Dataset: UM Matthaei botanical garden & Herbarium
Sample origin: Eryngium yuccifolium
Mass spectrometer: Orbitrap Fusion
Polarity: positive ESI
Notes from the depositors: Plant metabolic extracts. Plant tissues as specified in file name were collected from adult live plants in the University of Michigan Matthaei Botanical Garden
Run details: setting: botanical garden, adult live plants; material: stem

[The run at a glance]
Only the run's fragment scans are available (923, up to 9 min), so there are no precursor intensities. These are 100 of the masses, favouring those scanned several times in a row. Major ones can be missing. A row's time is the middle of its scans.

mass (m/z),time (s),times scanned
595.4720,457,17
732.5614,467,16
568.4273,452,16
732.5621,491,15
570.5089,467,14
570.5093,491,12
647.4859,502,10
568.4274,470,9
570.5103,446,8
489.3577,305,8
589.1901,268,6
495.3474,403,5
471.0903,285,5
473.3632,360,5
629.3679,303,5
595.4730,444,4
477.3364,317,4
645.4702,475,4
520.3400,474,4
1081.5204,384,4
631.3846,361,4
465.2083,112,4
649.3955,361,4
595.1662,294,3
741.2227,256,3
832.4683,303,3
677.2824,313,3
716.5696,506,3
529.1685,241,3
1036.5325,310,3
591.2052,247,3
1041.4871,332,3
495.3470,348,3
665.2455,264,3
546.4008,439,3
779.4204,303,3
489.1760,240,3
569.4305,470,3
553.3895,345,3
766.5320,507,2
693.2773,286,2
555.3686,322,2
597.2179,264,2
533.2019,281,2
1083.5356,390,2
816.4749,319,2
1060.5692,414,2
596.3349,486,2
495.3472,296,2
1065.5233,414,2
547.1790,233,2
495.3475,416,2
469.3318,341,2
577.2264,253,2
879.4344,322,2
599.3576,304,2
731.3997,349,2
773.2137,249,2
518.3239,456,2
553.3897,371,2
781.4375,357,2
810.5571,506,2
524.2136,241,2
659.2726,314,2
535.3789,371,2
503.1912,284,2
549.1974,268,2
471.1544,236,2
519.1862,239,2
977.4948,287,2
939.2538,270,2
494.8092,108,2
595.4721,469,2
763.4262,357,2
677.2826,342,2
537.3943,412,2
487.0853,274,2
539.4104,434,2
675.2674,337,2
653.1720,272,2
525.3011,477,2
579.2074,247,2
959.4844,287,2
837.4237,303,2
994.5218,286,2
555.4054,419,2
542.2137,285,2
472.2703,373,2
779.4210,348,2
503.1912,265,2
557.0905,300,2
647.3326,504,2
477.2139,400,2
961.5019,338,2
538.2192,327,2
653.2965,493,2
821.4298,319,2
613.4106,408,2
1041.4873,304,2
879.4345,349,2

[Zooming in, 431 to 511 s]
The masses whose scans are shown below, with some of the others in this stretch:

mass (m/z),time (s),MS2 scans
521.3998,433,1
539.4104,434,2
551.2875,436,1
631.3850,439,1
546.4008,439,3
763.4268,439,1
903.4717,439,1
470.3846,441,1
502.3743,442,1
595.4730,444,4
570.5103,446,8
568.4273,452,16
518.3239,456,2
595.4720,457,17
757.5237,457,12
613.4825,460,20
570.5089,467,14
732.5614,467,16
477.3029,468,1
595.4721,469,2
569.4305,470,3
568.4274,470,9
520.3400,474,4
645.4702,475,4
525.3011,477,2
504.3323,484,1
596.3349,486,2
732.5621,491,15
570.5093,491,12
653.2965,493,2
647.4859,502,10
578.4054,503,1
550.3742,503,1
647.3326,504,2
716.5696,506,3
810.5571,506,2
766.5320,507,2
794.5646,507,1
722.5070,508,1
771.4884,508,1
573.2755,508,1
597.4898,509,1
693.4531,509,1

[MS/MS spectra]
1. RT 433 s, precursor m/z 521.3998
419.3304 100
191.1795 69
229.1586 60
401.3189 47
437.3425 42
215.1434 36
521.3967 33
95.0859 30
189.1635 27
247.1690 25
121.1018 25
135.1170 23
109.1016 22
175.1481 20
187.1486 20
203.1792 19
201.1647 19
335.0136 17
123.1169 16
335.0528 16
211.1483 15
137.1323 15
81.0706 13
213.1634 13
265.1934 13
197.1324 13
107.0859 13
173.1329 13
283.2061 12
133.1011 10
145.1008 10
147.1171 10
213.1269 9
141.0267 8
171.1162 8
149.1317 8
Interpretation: [M+H-2H2O]+ of C35H56O5; a weak lead is CCC(C)C(=O)OC1CC(C)(C)CC2C3=CCC4C5(C)CCC(O)C(C)(C)C5CCC4(C)C3(C)CC(O)C12C=O or something close to it. Estimated probability 0.50. Likely class: Prenol lipids.
Peaks: m/z 521.3967 precursor; m/z 437.3425 C30H45O2+ (C5H8O lost); m/z 419.3304 C30H43O+ (C5H10O2 lost); m/z 401.3189 C30H41+ (C5H12O3 lost); m/z 283.2061 C20H27O+; m/z 247.1690 C16H23O2+; m/z 229.1586 C16H21O+; m/z 215.1434 C15H19O+; m/z 213.1634 C16H21+; m/z 213.1269 C15H17O+; m/z 211.1483 C16H19+; m/z 203.1792 C15H23+; m/z 201.1647 C15H21+; m/z 197.1324 C15H17+; m/z 191.1795 C14H23+; m/z 189.1635 C14H21+; m/z 187.1486 C14H19+; m/z 175.1481 C13H19+; m/z 173.1329 C13H17+; m/z 171.1162 C13H15+; m/z 149.1317 C11H17+; m/z 147.1171 C11H15+; m/z 145.1008 C11H13+; m/z 137.1323 C10H17+; m/z 133.1011 C10H13+; m/z 123.1169 C9H15+; m/z 109.1016 C8H13+; m/z 107.0859 C8H11+; m/z 95.0859 C7H11+; m/z 81.0706 C6H9+
Structure candidates for C35H56O5 [M+H-2H2O]+, most likely first: 0.31 CCC(C)C(=O)OC1CC(C)(C)CC2C3=CCC4C5(C)CCC(O)C(C)(C)C5CCC4(C)C3(C)CC(O)C12C=O; 0.69 none of these

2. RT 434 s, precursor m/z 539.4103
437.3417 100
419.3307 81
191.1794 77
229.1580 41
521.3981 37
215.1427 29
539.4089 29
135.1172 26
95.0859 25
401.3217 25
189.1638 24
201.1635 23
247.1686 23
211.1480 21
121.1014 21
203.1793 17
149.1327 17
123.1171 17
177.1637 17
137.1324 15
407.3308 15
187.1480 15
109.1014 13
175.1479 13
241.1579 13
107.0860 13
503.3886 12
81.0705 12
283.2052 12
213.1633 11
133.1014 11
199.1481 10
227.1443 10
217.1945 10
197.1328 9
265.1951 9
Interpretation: Appears at about the same time as scan 1, and together they fit one molecule, C35H56O5, as [M+H-2H2O]+ there and [M+H-H2O]+ here. That would make the ion C35H55O4+.
Peaks: m/z 539.4089 precursor; m/z 521.3981 C35H53O3+ (H2O lost); m/z 503.3886 C35H51O2+ (2 H2O lost); m/z 437.3417 C30H45O2+ (C5H10O2 lost); m/z 419.3307 C30H43O+ (C5H12O3 lost); m/z 407.3308 C29H43O+ (C6H12O3 lost); m/z 283.2052 C20H27O+; m/z 265.1951 C20H25+; m/z 247.1686 C16H23O2+; m/z 241.1579 C17H21O+; m/z 229.1580 C16H21O+; m/z 227.1443 C16H19O+; m/z 217.1945 C16H25+; m/z 215.1427 C15H19O+; m/z 213.1633 C16H21+; m/z 211.1480 C16H19+; m/z 203.1793 C15H23+; m/z 201.1635 C15H21+; m/z 199.1481 C15H19+; m/z 197.1328 C15H17+; m/z 191.1794 C14H23+; m/z 189.1638 C14H21+; m/z 187.1480 C14H19+; m/z 177.1637 C13H21+; m/z 175.1479 C13H19+; m/z 149.1327 C11H17+; m/z 137.1324 C10H17+; m/z 133.1014 C10H13+; m/z 123.1171 C9H15+; m/z 109.1014 C8H13+; m/z 107.0860 C8H11+; m/z 95.0859 C7H11+; m/z 81.0705 C6H9+

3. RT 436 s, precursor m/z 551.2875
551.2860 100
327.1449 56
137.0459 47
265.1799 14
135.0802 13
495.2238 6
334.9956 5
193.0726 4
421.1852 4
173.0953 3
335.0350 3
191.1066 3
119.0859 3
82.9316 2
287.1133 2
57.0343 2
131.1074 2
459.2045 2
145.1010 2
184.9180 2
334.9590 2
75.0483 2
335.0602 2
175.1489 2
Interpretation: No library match. Formula: undetermined. Precursor loses C4H8 to 495.2238. Small ions: 137.0459 C5H5N4O+.

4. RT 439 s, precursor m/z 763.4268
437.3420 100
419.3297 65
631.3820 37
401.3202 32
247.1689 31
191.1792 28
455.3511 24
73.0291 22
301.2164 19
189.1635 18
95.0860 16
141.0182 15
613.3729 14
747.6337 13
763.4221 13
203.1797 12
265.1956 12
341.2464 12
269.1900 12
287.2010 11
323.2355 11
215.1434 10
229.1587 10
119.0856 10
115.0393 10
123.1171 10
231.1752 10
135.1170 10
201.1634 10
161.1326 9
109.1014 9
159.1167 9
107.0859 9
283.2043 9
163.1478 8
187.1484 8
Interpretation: The ion is C41H63O13+. Estimated probability 0.96.
Peaks: m/z 763.4221 precursor; m/z 631.3820 C36H55O9+ (C5H8O4 lost); m/z 613.3729 C36H53O8+ (C5H10O5 lost); m/z 455.3511 C30H47O3+; m/z 437.3420 C30H45O2+; m/z 419.3297 C30H43O+; m/z 401.3202 C30H41+; m/z 341.2464 C23H33O2+; m/z 301.2164 C20H29O2+; m/z 287.2010 C19H27O2+; m/z 269.1900 C19H25O+; m/z 265.1956 C20H25+; m/z 247.1689 C16H23O2+; m/z 231.1752 C16H23O+; m/z 229.1587 C16H21O+; m/z 215.1434 C15H19O+; m/z 203.1797 C15H23+; m/z 201.1634 C15H21+; m/z 191.1792 C14H23+; m/z 189.1635 C14H21+; m/z 187.1484 C14H19+; m/z 163.1478 C12H19+; m/z 161.1326 C12H17+; m/z 159.1167 C12H15+; m/z 141.0182 C6H5O4+; m/z 123.1171 C9H15+; m/z 119.0856 C9H11+; m/z 115.0393 C5H7O3+; m/z 109.1014 C8H13+; m/z 107.0859 C8H11+; m/z 95.0860 C7H11+; m/z 73.0291 C3H5O2+

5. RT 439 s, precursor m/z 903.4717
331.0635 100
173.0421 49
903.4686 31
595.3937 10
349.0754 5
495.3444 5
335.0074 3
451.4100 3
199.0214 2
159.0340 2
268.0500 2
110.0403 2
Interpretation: Ion C46H72NaO16+, likely [M+Na]+ of C46H72O16; structure open. Estimated probability 0.98. Likely class: Prenol lipids.
Peaks: m/z 903.4686 precursor; m/z 495.3444 C30H48NaO4+; m/z 331.0635 C11H16NaO10+; m/z 173.0421 C5H10NaO5+
Structure candidates for C46H72O16 [M+Na]+, most likely first: 0.13 CC=C(C)C(=O)OC1CC(C)(C)CC2C3=CCC4C5(C)CCC(OC6OC(C(=O)O)C(O)C(OC7OCC(O)C(O)C7O)C6O)C(C)(C)C5CCC4(C)C3(C)C(O)C(O)C12CO (in silico); 0.87 none of these

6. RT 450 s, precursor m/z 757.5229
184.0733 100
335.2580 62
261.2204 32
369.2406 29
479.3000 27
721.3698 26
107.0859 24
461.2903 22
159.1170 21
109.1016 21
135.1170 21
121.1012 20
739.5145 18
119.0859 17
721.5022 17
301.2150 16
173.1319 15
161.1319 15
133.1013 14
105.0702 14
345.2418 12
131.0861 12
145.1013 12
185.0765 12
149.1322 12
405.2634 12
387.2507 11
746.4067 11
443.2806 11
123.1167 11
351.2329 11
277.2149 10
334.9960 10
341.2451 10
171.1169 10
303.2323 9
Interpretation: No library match. Formula candidates: C45H73O9+, score 0.73. The first would be C45H72O9 as [M+H]+. Assuming C45H73O9+: assigned ions: 739.5145 C45H71O8+, 721.5022 C45H69O7+, 479.3000 C27H43O7+, 461.2903 C27H41O6+, 443.2806 C27H39O5+, 405.2634 C24H37O5+, 351.2329 C24H31O2+, 345.2418 C22H33O3+, 335.2580 C21H35O3+, 303.2323 C20H31O2+, 301.2150 C20H29O2+, 261.2204 C18H29O+, 173.1319 C13H17+, 171.1169 C13H15+, 161.1319 C12H17+, 159.1170 C12H15+, 149.1322 C11H17+, 145.1013 C11H13+, 133.1013 C10H13+, 131.0861 C10H11+, 123.1167 C9H15+, 119.0859 C9H11+, 109.1016 C8H13+, 107.0859 C8H11+, 105.0702 C8H9+. Precursor loses H2O to 739.5145, 2 H2O to 721.5022.

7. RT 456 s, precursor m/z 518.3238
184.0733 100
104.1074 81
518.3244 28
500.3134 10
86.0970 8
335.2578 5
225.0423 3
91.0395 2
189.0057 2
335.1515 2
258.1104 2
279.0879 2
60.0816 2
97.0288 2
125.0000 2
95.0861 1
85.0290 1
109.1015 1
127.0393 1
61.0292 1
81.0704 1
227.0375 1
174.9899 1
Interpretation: Fragments are those of a lysophosphatidylcholine. Mass fits LPC 18:3, C26H48NO7P, as [M+H]+.
Peaks: m/z 518.3244 precursor; m/z 500.3134 C26H47NO6P+ (H2O lost); m/z 335.2578 C21H35O3+ (C5H14NO4P lost); m/z 184.0733 C5H15NO4P+; m/z 104.1074 C5H14NO+; m/z 86.0970 C5H12N+

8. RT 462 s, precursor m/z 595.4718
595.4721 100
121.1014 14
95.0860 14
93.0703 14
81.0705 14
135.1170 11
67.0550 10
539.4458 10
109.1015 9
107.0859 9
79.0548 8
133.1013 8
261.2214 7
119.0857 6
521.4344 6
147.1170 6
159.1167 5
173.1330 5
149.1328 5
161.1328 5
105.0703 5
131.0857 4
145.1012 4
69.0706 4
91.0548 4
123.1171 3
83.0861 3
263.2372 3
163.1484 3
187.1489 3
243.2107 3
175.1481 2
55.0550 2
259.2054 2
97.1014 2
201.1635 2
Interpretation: The ion is C39H63O4+. Estimated probability 1.00. Likely class: Glycerolipids.
Peaks: m/z 595.4721 precursor; m/z 539.4458 C36H59O3+ (C3H4O lost); m/z 521.4344 C36H57O2+ (C3H6O2 lost); m/z 263.2372 C18H31O+; m/z 261.2214 C18H29O+; m/z 259.2054 C18H27O+; m/z 243.2107 C18H27+; m/z 201.1635 C15H21+; m/z 187.1489 C14H19+; m/z 175.1481 C13H19+; m/z 173.1330 C13H17+; m/z 163.1484 C12H19+; m/z 161.1328 C12H17+; m/z 159.1167 C12H15+; m/z 149.1328 C11H17+; m/z 147.1170 C11H15+; m/z 145.1012 C11H13+; m/z 133.1013 C10H13+; m/z 131.0857 C10H11+; m/z 123.1171 C9H15+; m/z 119.0857 C9H11+; m/z 109.1015 C8H13+; m/z 107.0859 C8H11+; m/z 105.0703 C8H9+; m/z 97.1014 C7H13+; m/z 95.0860 C7H11+; m/z 93.0703 C7H9+; m/z 91.0548 C7H7+; m/z 83.0861 C6H11+; m/z 81.0705 C6H9+; m/z 79.0548 C6H7+; m/z 69.0706 C5H9+; m/z 67.0550 C5H7+; m/z 55.0550 C4H7+

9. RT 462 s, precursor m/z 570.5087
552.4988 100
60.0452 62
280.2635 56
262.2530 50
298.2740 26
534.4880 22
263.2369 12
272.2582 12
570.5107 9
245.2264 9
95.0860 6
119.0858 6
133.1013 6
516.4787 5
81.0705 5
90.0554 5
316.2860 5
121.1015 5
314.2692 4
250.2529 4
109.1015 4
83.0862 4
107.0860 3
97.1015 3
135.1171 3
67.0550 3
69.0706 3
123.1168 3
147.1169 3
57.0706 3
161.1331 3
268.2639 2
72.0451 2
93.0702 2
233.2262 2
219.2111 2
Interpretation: The ion is C34H68NO5+. Estimated probability 1.00.
Peaks: m/z 570.5107 precursor; m/z 552.4988 C34H66NO4+ (H2O lost); m/z 534.4880 C34H64NO3+ (2 H2O lost); m/z 516.4787 C34H62NO2+ (3 H2O lost); m/z 316.2860 C18H38NO3+; m/z 314.2692 C18H36NO3+; m/z 298.2740 C18H36NO2+; m/z 280.2635 C18H34NO+; m/z 272.2582 C16H34NO2+; m/z 263.2369 C18H31O+; m/z 262.2530 C18H32N+; m/z 250.2529 C17H32N+; m/z 245.2264 C18H29+; m/z 133.1013 C10H13+; m/z 119.0858 C9H11+; m/z 95.0860 C7H11+; m/z 90.0554 C3H8NO2+; m/z 81.0705 C6H9+; m/z 60.0452 C2H6NO+

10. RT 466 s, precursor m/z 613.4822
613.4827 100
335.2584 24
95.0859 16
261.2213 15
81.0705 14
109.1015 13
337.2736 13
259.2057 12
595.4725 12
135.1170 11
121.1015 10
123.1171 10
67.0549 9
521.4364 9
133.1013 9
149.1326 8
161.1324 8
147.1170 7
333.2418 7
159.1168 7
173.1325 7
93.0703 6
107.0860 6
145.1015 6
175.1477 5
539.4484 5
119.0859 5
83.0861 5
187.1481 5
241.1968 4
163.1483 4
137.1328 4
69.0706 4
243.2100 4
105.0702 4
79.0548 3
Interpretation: The ion is C39H65O5+. Estimated probability 1.00. Likely class: Glycerolipids.
Peaks: m/z 613.4827 precursor; m/z 595.4725 C39H63O4+ (H2O lost); m/z 539.4484 C36H59O3+ (C3H6O2 lost); m/z 521.4364 C36H57O2+ (C3H8O3 lost); m/z 337.2736 C21H37O3+; m/z 335.2584 C21H35O3+; m/z 333.2418 C21H33O3+; m/z 261.2213 C18H29O+; m/z 259.2057 C18H27O+; m/z 243.2100 C18H27+; m/z 187.1481 C14H19+; m/z 175.1477 C13H19+; m/z 173.1325 C13H17+; m/z 163.1483 C12H19+; m/z 161.1324 C12H17+; m/z 159.1168 C12H15+; m/z 149.1326 C11H17+; m/z 147.1170 C11H15+; m/z 145.1015 C11H13+; m/z 137.1328 C10H17+; m/z 133.1013 C10H13+; m/z 123.1171 C9H15+; m/z 119.0859 C9H11+; m/z 109.1015 C8H13+; m/z 107.0860 C8H11+; m/z 105.0702 C8H9+; m/z 95.0859 C7H11+; m/z 93.0703 C7H9+; m/z 83.0861 C6H11+; m/z 81.0705 C6H9+; m/z 79.0548 C6H7+; m/z 69.0706 C5H9+; m/z 67.0549 C5H7+

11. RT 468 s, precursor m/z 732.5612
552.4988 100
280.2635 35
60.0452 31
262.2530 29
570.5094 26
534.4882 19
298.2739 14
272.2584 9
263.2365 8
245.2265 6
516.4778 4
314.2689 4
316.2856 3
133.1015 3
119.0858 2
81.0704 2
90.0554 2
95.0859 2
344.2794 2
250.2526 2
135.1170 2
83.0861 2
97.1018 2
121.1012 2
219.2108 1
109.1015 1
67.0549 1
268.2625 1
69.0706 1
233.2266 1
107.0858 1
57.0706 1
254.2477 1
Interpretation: Ion C40H78NO10+, likely [M+H]+ of C40H77NO10; structure open. Estimated probability 0.99. Likely class: Sphingolipids.
Peaks: m/z 570.5094 C34H68NO5+ (C6H10O5 lost); m/z 552.4988 C34H66NO4+ (C6H12O6 lost); m/z 534.4882 C34H64NO3+ (C6H14O7 lost); m/z 298.2739 C18H36NO2+; m/z 280.2635 C18H34NO+; m/z 272.2584 C16H34NO2+; m/z 263.2365 C18H31O+; m/z 262.2530 C18H32N+; m/z 245.2265 C18H29+; m/z 60.0452 C2H6NO+

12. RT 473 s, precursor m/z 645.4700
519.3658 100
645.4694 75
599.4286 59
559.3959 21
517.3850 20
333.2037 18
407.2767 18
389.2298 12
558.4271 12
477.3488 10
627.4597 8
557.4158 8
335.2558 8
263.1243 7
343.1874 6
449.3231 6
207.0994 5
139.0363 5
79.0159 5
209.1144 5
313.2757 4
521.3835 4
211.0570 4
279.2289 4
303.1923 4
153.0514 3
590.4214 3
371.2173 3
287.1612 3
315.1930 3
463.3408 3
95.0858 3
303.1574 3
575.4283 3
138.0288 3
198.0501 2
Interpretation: Ion C37H66NaO7+, likely [M+Na]+ of C37H66O7; structure open. Estimated probability 0.91.
Peaks: m/z 645.4694 precursor; m/z 627.4597 C37H64NaO6+ (H2O lost); m/z 599.4286 C35H60NaO6+ (C2H6O lost); m/z 559.3959 C32H56NaO6+ (C5H10O lost); m/z 557.4158 C33H58NaO5+ (C4H8O2 lost); m/z 517.3850 C30H54NaO5+ (C7H12O2 lost); m/z 449.3231 C25H46NaO5+ (C12H20O2 lost); m/z 407.2767 C22H40NaO5+; m/z 389.2298 C21H34NaO5+; m/z 343.1874 C19H28NaO4+; m/z 335.2558 C19H36NaO3+; m/z 333.2037 C18H30NaO4+; m/z 313.2757 C19H37O3+; m/z 263.1243 C13H20NaO4+; m/z 209.1144 C10H18NaO3+; m/z 207.0994 C10H16NaO3+; m/z 139.0363 C5H8NaO3+; m/z 79.0159 C3H4NaO+

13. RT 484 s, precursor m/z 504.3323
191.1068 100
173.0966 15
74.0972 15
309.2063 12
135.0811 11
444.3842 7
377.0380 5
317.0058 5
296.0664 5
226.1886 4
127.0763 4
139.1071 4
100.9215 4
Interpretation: Ion C29H46NO6+, likely [M+NH4]+ of C29H42O6; structure open. Estimated probability 0.95. Likely class: Benzene and substituted derivatives.
Peaks: m/z 309.2063 C18H29O4+ (C11H17NO2 lost); m/z 191.1068 C12H15O2+; m/z 173.0966 C12H13O+; m/z 135.0811 C9H11O+; m/z 127.0763 C7H11O2+

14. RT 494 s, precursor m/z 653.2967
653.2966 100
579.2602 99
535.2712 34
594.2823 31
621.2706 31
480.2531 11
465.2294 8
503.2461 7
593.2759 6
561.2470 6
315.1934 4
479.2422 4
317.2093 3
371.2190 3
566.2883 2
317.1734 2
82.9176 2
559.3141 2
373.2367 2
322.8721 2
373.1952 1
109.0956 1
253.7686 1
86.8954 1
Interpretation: Ion C37H41N4O7+, likely [M+H]+ of C37H40N4O7; structure open. Estimated probability 0.95. Likely class: Tetrapyrroles and derivatives.
Peaks: m/z 653.2966 precursor; m/z 621.2706 C36H37N4O6+ (CH4O lost); m/z 594.2823 C35H38N4O5+•; m/z 593.2759 C35H37N4O5+ (C2H4O2 lost); m/z 579.2602 C34H35N4O5+ (C3H6O2 lost); m/z 480.2531 C32H34NO3+ (C5H7N3O4 lost); m/z 315.1934 C15H27N2O5+
Structure candidates for C37H40N4O7 [M+H]+, most likely first: 0.30 C=Cc1c(C)c2cc3nc(c4c5nc(cc6[nH]c(cc1[nH]2)c(C)c6CC)C(C)=C5C(=O)OC4(OC)C(=O)OC)C(CCC(=O)OC)C3C; 0.24 C=Cc1c2[nH]c(c1C)C=C1N=C(C(=C(O)C(=O)OC)C3=NC(=CC4=NC(=C2)C(C)=C4CC)C(C)=C3C(=O)OC)C(CCC(=O)OC)C1C; 0.03 CCC1=C(C=O)c2cc3[nH]c(cc4nc(c5c6[nH]c(cc1n2)c(C)c6C(=O)C5(OC)C(=O)OC)C(CCC(=O)OC)C4C)c(C)c3CC (in silico); 0.43 none of these

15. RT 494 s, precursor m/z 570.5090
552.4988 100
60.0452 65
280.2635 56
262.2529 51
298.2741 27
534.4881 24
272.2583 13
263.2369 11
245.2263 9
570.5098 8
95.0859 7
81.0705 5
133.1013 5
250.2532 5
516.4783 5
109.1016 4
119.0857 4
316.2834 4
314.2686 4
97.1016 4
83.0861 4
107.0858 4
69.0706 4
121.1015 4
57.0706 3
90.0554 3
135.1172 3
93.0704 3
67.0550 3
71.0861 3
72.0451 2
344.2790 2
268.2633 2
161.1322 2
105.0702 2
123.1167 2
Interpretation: The ion is C34H68NO5+. Estimated probability 1.00.
Peaks: m/z 570.5098 precursor; m/z 552.4988 C34H66NO4+ (H2O lost); m/z 534.4881 C34H64NO3+ (2 H2O lost); m/z 516.4783 C34H62NO2+ (3 H2O lost); m/z 316.2834 C18H38NO3+; m/z 314.2686 C18H36NO3+; m/z 298.2741 C18H36NO2+; m/z 280.2635 C18H34NO+; m/z 272.2583 C16H34NO2+; m/z 263.2369 C18H31O+; m/z 262.2529 C18H32N+; m/z 250.2532 C17H32N+; m/z 245.2263 C18H29+; m/z 133.1013 C10H13+; m/z 119.0857 C9H11+; m/z 109.1016 C8H13+; m/z 95.0859 C7H11+; m/z 81.0705 C6H9+; m/z 60.0452 C2H6NO+

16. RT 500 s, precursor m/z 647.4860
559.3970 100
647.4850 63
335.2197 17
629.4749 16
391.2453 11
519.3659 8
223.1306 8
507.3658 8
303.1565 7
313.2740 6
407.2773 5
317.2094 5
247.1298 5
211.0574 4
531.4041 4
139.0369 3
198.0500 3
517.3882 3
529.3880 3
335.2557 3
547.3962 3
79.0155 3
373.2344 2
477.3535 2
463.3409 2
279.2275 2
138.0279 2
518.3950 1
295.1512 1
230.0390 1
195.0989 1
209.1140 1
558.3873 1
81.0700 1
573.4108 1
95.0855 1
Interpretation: Ion C37H68NaO7+, likely [M+Na]+ of C37H68O7; structure open. Estimated probability 0.78.
Peaks: m/z 647.4850 precursor; m/z 629.4749 C37H66NaO6+ (H2O lost); m/z 559.3970 C32H56NaO6+ (C5H12O lost); m/z 519.3659 C29H52NaO6+ (C8H16O lost); m/z 407.2773 C22H40NaO5+; m/z 391.2453 C21H36NaO5+; m/z 335.2197 C18H32NaO4+; m/z 317.2094 C18H30NaO3+; m/z 313.2740 C19H37O3+; m/z 303.1565 C16H24NaO4+; m/z 247.1298 C13H20NaO3+; m/z 223.1306 C11H20NaO3+; m/z 211.0574 C8H12NaO5+

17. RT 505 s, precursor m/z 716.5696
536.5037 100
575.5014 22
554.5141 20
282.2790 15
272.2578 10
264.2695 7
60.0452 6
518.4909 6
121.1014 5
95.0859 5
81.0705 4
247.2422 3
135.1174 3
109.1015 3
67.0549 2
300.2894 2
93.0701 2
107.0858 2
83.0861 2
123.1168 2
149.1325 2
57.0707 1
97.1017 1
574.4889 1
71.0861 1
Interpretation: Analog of HexCer 34:0;O4; mass difference -18.0106, -H2O. 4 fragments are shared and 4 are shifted. That gives C40H78NO9+. The scaffold is a hypothesis.
Peaks: m/z 554.5141 C34H68NO4+ (C6H10O5 lost); m/z 536.5037 C34H66NO3+ (C6H12O6 lost); m/z 300.2894 C18H38NO2+; m/z 282.2790 C18H36NO+; m/z 272.2578 C16H34NO2+; m/z 264.2695 C18H34N+; m/z 247.2422 C18H31+

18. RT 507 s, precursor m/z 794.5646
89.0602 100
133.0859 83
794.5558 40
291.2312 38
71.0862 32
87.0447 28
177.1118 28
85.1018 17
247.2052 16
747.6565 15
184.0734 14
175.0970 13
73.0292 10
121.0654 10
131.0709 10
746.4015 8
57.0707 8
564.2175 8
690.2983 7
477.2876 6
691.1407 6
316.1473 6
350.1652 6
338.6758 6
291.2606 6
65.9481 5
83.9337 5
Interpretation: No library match. Formula: undetermined. Small ions: 131.0709 C6H11O3+, 121.0654 C8H9O+, 89.0602 C4H9O2+, 87.0447 C4H7O2+, 85.1018 C6H13+, 73.0292 C3H5O2+, 71.0862 C5H11+, 57.0707 C4H9+. Possible markers: 89.0602 (polyethylene glycol unit).

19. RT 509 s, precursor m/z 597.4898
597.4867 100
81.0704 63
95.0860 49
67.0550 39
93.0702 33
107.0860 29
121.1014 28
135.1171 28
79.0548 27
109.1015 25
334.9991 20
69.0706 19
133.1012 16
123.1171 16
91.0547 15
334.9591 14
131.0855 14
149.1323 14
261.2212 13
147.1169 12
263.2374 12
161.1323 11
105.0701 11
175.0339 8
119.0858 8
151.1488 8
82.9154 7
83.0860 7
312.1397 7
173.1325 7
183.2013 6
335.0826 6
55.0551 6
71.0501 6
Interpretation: Tentative composition C39H65O4+.
Peaks: m/z 597.4867 precursor; m/z 263.2374 C18H31O+; m/z 261.2212 C18H29O+; m/z 173.1325 C13H17+; m/z 161.1323 C12H17+; m/z 151.1488 C11H19+; m/z 149.1323 C11H17+; m/z 147.1169 C11H15+; m/z 133.1012 C10H13+; m/z 131.0855 C10H11+; m/z 123.1171 C9H15+; m/z 119.0858 C9H11+; m/z 109.1015 C8H13+; m/z 107.0860 C8H11+; m/z 105.0701 C8H9+; m/z 95.0860 C7H11+; m/z 93.0702 C7H9+; m/z 91.0547 C7H7+; m/z 83.0860 C6H11+; m/z 81.0704 C6H9+; m/z 79.0548 C6H7+; m/z 71.0501 C4H7O+; m/z 69.0706 C5H9+; m/z 67.0550 C5H7+; m/z 55.0551 C4H7+

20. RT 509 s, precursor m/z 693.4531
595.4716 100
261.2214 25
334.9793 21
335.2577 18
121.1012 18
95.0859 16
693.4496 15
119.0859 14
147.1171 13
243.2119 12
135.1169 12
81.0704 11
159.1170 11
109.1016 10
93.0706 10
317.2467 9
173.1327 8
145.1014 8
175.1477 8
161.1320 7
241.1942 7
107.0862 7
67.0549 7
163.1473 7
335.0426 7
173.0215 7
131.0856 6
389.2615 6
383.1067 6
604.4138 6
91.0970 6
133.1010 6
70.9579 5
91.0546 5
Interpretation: Tentatively the lipid PA 36:6 (C39H65O8P, [M+H]+). This scan alone may not settle the call. Estimated probability 0.64.
Peaks: m/z 693.4496 precursor; m/z 595.4716 C39H63O4+ (H3PO4 lost); m/z 335.2577 C21H35O3+; m/z 317.2467 C21H33O2+; m/z 261.2214 C18H29O+; m/z 243.2119 C18H27+; m/z 241.1942 C18H25+; m/z 175.1477 C13H19+; m/z 173.1327 C13H17+; m/z 173.0215 C3H10O6P+; m/z 161.1320 C12H17+; m/z 159.1170 C12H15+; m/z 147.1171 C11H15+; m/z 145.1014 C11H13+; m/z 133.1010 C10H13+; m/z 131.0856 C10H11+; m/z 119.0859 C9H11+; m/z 109.1016 C8H13+; m/z 107.0862 C8H11+; m/z 95.0859 C7H11+; m/z 93.0706 C7H9+; m/z 91.0546 C7H7+; m/z 81.0704 C6H9+; m/z 67.0549 C5H7+

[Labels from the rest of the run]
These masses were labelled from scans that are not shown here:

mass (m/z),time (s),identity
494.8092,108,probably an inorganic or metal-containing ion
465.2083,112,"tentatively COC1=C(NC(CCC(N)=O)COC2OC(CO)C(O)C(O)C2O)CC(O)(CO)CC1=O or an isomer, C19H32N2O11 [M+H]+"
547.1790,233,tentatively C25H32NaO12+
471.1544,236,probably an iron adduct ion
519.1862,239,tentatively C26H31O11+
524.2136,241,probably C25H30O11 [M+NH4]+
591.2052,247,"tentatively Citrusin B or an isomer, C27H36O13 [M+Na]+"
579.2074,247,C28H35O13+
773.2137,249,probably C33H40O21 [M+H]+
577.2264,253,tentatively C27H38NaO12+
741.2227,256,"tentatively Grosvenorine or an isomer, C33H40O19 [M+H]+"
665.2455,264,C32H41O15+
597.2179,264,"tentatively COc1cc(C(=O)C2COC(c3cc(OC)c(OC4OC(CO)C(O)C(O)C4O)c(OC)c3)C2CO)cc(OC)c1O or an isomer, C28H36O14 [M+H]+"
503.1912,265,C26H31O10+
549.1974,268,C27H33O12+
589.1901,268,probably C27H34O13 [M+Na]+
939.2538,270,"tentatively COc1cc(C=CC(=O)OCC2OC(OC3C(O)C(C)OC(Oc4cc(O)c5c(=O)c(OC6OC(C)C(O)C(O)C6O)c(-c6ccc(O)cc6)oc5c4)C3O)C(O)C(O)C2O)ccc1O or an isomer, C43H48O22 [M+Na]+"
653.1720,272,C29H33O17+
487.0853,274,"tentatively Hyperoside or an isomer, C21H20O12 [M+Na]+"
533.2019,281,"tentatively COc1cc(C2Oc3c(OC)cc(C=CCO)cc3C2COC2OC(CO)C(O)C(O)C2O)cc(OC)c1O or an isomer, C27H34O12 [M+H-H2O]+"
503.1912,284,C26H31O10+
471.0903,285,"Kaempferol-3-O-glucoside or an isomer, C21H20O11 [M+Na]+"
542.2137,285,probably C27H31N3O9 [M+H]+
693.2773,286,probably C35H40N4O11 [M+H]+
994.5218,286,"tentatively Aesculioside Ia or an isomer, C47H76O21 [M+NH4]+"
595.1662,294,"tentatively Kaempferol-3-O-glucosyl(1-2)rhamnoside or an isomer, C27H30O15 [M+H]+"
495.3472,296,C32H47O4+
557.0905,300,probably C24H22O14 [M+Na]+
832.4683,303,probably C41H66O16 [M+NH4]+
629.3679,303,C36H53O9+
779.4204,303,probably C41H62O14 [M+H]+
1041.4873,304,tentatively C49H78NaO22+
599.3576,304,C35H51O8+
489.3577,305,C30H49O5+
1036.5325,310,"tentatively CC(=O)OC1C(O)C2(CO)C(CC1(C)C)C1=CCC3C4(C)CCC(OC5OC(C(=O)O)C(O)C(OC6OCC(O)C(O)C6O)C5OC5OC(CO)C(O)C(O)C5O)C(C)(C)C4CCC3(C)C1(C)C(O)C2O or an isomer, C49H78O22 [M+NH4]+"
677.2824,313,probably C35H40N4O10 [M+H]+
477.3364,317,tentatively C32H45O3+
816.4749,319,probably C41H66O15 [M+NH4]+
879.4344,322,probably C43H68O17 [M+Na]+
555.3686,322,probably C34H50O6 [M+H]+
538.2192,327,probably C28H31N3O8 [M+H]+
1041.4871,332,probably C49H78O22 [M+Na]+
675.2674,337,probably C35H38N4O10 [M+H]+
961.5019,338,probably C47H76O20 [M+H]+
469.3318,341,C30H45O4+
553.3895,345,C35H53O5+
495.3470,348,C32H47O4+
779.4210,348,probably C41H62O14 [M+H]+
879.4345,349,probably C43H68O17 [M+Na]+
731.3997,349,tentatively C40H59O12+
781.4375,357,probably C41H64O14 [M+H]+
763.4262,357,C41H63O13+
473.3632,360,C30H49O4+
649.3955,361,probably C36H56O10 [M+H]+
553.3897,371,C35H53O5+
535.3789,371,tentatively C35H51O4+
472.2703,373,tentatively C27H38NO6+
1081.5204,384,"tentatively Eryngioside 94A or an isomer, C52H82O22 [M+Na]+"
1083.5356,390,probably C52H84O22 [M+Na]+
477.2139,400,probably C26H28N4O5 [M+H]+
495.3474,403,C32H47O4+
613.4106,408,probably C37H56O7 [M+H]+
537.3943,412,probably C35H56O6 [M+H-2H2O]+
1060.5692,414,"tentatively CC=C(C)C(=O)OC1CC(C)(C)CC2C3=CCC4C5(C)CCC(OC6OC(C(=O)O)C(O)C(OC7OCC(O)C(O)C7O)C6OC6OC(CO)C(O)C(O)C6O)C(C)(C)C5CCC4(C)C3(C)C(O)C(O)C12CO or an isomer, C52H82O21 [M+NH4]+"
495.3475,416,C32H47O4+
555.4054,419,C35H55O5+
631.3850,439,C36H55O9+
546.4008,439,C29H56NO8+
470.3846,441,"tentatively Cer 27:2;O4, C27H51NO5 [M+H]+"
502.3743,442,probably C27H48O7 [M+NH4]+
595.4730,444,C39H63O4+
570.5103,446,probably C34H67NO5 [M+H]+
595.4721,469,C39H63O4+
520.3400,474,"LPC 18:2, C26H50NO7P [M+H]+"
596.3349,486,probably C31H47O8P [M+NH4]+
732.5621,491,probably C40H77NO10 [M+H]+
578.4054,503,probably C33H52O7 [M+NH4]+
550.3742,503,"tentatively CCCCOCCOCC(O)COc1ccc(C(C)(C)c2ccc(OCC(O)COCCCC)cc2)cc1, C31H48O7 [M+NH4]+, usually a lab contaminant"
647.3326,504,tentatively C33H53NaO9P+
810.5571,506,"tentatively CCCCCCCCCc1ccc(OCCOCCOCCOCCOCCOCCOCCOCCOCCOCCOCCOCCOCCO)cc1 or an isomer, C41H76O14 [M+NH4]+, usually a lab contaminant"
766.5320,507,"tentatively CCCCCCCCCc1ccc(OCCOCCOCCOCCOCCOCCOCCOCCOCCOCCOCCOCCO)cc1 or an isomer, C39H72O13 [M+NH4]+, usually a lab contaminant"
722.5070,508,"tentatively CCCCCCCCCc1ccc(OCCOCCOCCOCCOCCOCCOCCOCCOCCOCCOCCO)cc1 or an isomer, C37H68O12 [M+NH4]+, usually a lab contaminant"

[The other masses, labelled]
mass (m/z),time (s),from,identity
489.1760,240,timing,probably [M+H-H2O]+ of the molecule that gives 524.2136 (C25H30O11)
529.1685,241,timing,probably [M+Na]+ of the molecule that gives 524.2136 (C25H30O11)
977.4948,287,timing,probably [M+H]+ of the molecule that gives 994.5218 (tentatively Aesculioside Ia or an isomer)
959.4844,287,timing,probably [M+H-H2O]+ of the molecule that gives 994.5218 (tentatively Aesculioside Ia or an isomer)
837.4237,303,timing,probably [M+Na]+ of the molecule that gives 832.4683 (C41H66O16)
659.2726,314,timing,probably [M+H-H2O]+ of the molecule that gives 677.2824 (C35H40N4O10)
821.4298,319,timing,probably [M+Na]+ of the molecule that gives 816.4749 (C41H66O15)
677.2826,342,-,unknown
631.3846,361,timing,probably [M+H-H2O]+ of the molecule that gives 649.3955 (C36H56O10)
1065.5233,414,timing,probably [M+Na]+ of the molecule that gives 1060.5692 (C52H82O21)
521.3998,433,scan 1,"tentatively CCC(C)C(=O)OC1CC(C)(C)CC2C3=CCC4C5(C)CCC(O)C(C)(C)C5CCC4(C)C3(C)CC(O)C12C=O or an isomer, C35H56O5 [M+H-2H2O]+"
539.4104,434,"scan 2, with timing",probably [M+H-H2O]+ of the molecule that gives 521.3998 (C35H56O5)
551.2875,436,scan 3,unknown
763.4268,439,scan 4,C41H63O13+
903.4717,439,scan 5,probably C46H72O16 [M+Na]+
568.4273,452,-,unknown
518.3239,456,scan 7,"LPC 18:3, C26H48NO7P [M+H]+"
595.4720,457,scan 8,C39H63O4+
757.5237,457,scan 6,unknown
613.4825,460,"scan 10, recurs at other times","C39H65O5+ (perhaps background, or a peak's tail)"
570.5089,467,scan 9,C34H68NO5+
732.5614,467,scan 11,probably C40H77NO10 [M+H]+
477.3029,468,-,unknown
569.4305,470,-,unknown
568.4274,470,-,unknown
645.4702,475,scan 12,probably C37H66O7 [M+Na]+
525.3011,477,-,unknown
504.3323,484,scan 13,probably C29H42O6 [M+NH4]+
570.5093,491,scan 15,C34H68NO5+
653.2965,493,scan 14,probably C37H40N4O7 [M+H]+
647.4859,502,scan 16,probably C37H68O7 [M+Na]+
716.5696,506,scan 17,C40H78NO9+
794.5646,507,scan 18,unknown
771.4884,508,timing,"probably [M+Na]+ of the molecule that gives 766.5320 (C39H72O13), usually a lab contaminant"
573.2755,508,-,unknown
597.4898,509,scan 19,tentatively C39H65O4+
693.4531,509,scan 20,"tentatively PA 36:6, C39H65O8P [M+H]+"

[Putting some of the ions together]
- At 241 s, 3 masses probably come from one molecule, C25H30O11: 524.2136 [M+NH4]+, 529.1685 [M+Na]+ and 489.1760 [M+H-H2O]+.
- At 286 s, 3 masses probably come from one molecule, tentatively Aesculioside Ia or an isomer (C47H76O21): 994.5218 [M+NH4]+, 977.4948 [M+H]+ and 959.4844 [M+H-H2O]+.
- At 303 s, 2 masses probably come from one molecule, C41H66O16: 832.4683 [M+NH4]+ and 837.4237 [M+Na]+.
- At 313 s, 2 masses probably come from one molecule, C35H40N4O10: 677.2824 [M+H]+ and 659.2726 [M+H-H2O]+.
- At 319 s, 2 masses probably come from one molecule, C41H66O15: 816.4749 [M+NH4]+ and 821.4298 [M+Na]+.
- At 361 s, 2 masses probably come from one molecule, C36H56O10: 649.3955 [M+H]+ and 631.3846 [M+H-H2O]+.
- At 414 s, 2 masses probably come from one molecule, tentatively CC=C(C)C(=O)OC1CC(C)(C)CC2C3=CCC4C5(C)CCC(OC6OC(C(=O)O)C(O)C(OC7OCC(O)C(O)C7O)C6OC6OC(CO)C(O)C(O)C6O)C(C)(C)C5CCC4(C)C3(C)C(O)C(O)C12CO or an isomer (C52H82O21): 1060.5692 [M+NH4]+ and 1065.5233 [M+Na]+.
- At 433 s, 2 masses probably come from one molecule, tentatively CCC(C)C(=O)OC1CC(C)(C)CC2C3=CCC4C5(C)CCC(O)C(C)(C)C5CCC4(C)C3(C)CC(O)C12C=O or an isomer (C35H56O5): 521.3998 [M+H-2H2O]+ and 539.4104 [M+H-H2O]+.
- At 507 s, 2 masses probably come from one molecule, tentatively CCCCCCCCCc1ccc(OCCOCCOCCOCCOCCOCCOCCOCCOCCOCCOCCOCCO)cc1 or an isomer (C39H72O13), usually a lab contaminant: 766.5320 [M+NH4]+ and 771.4884 [M+Na]+.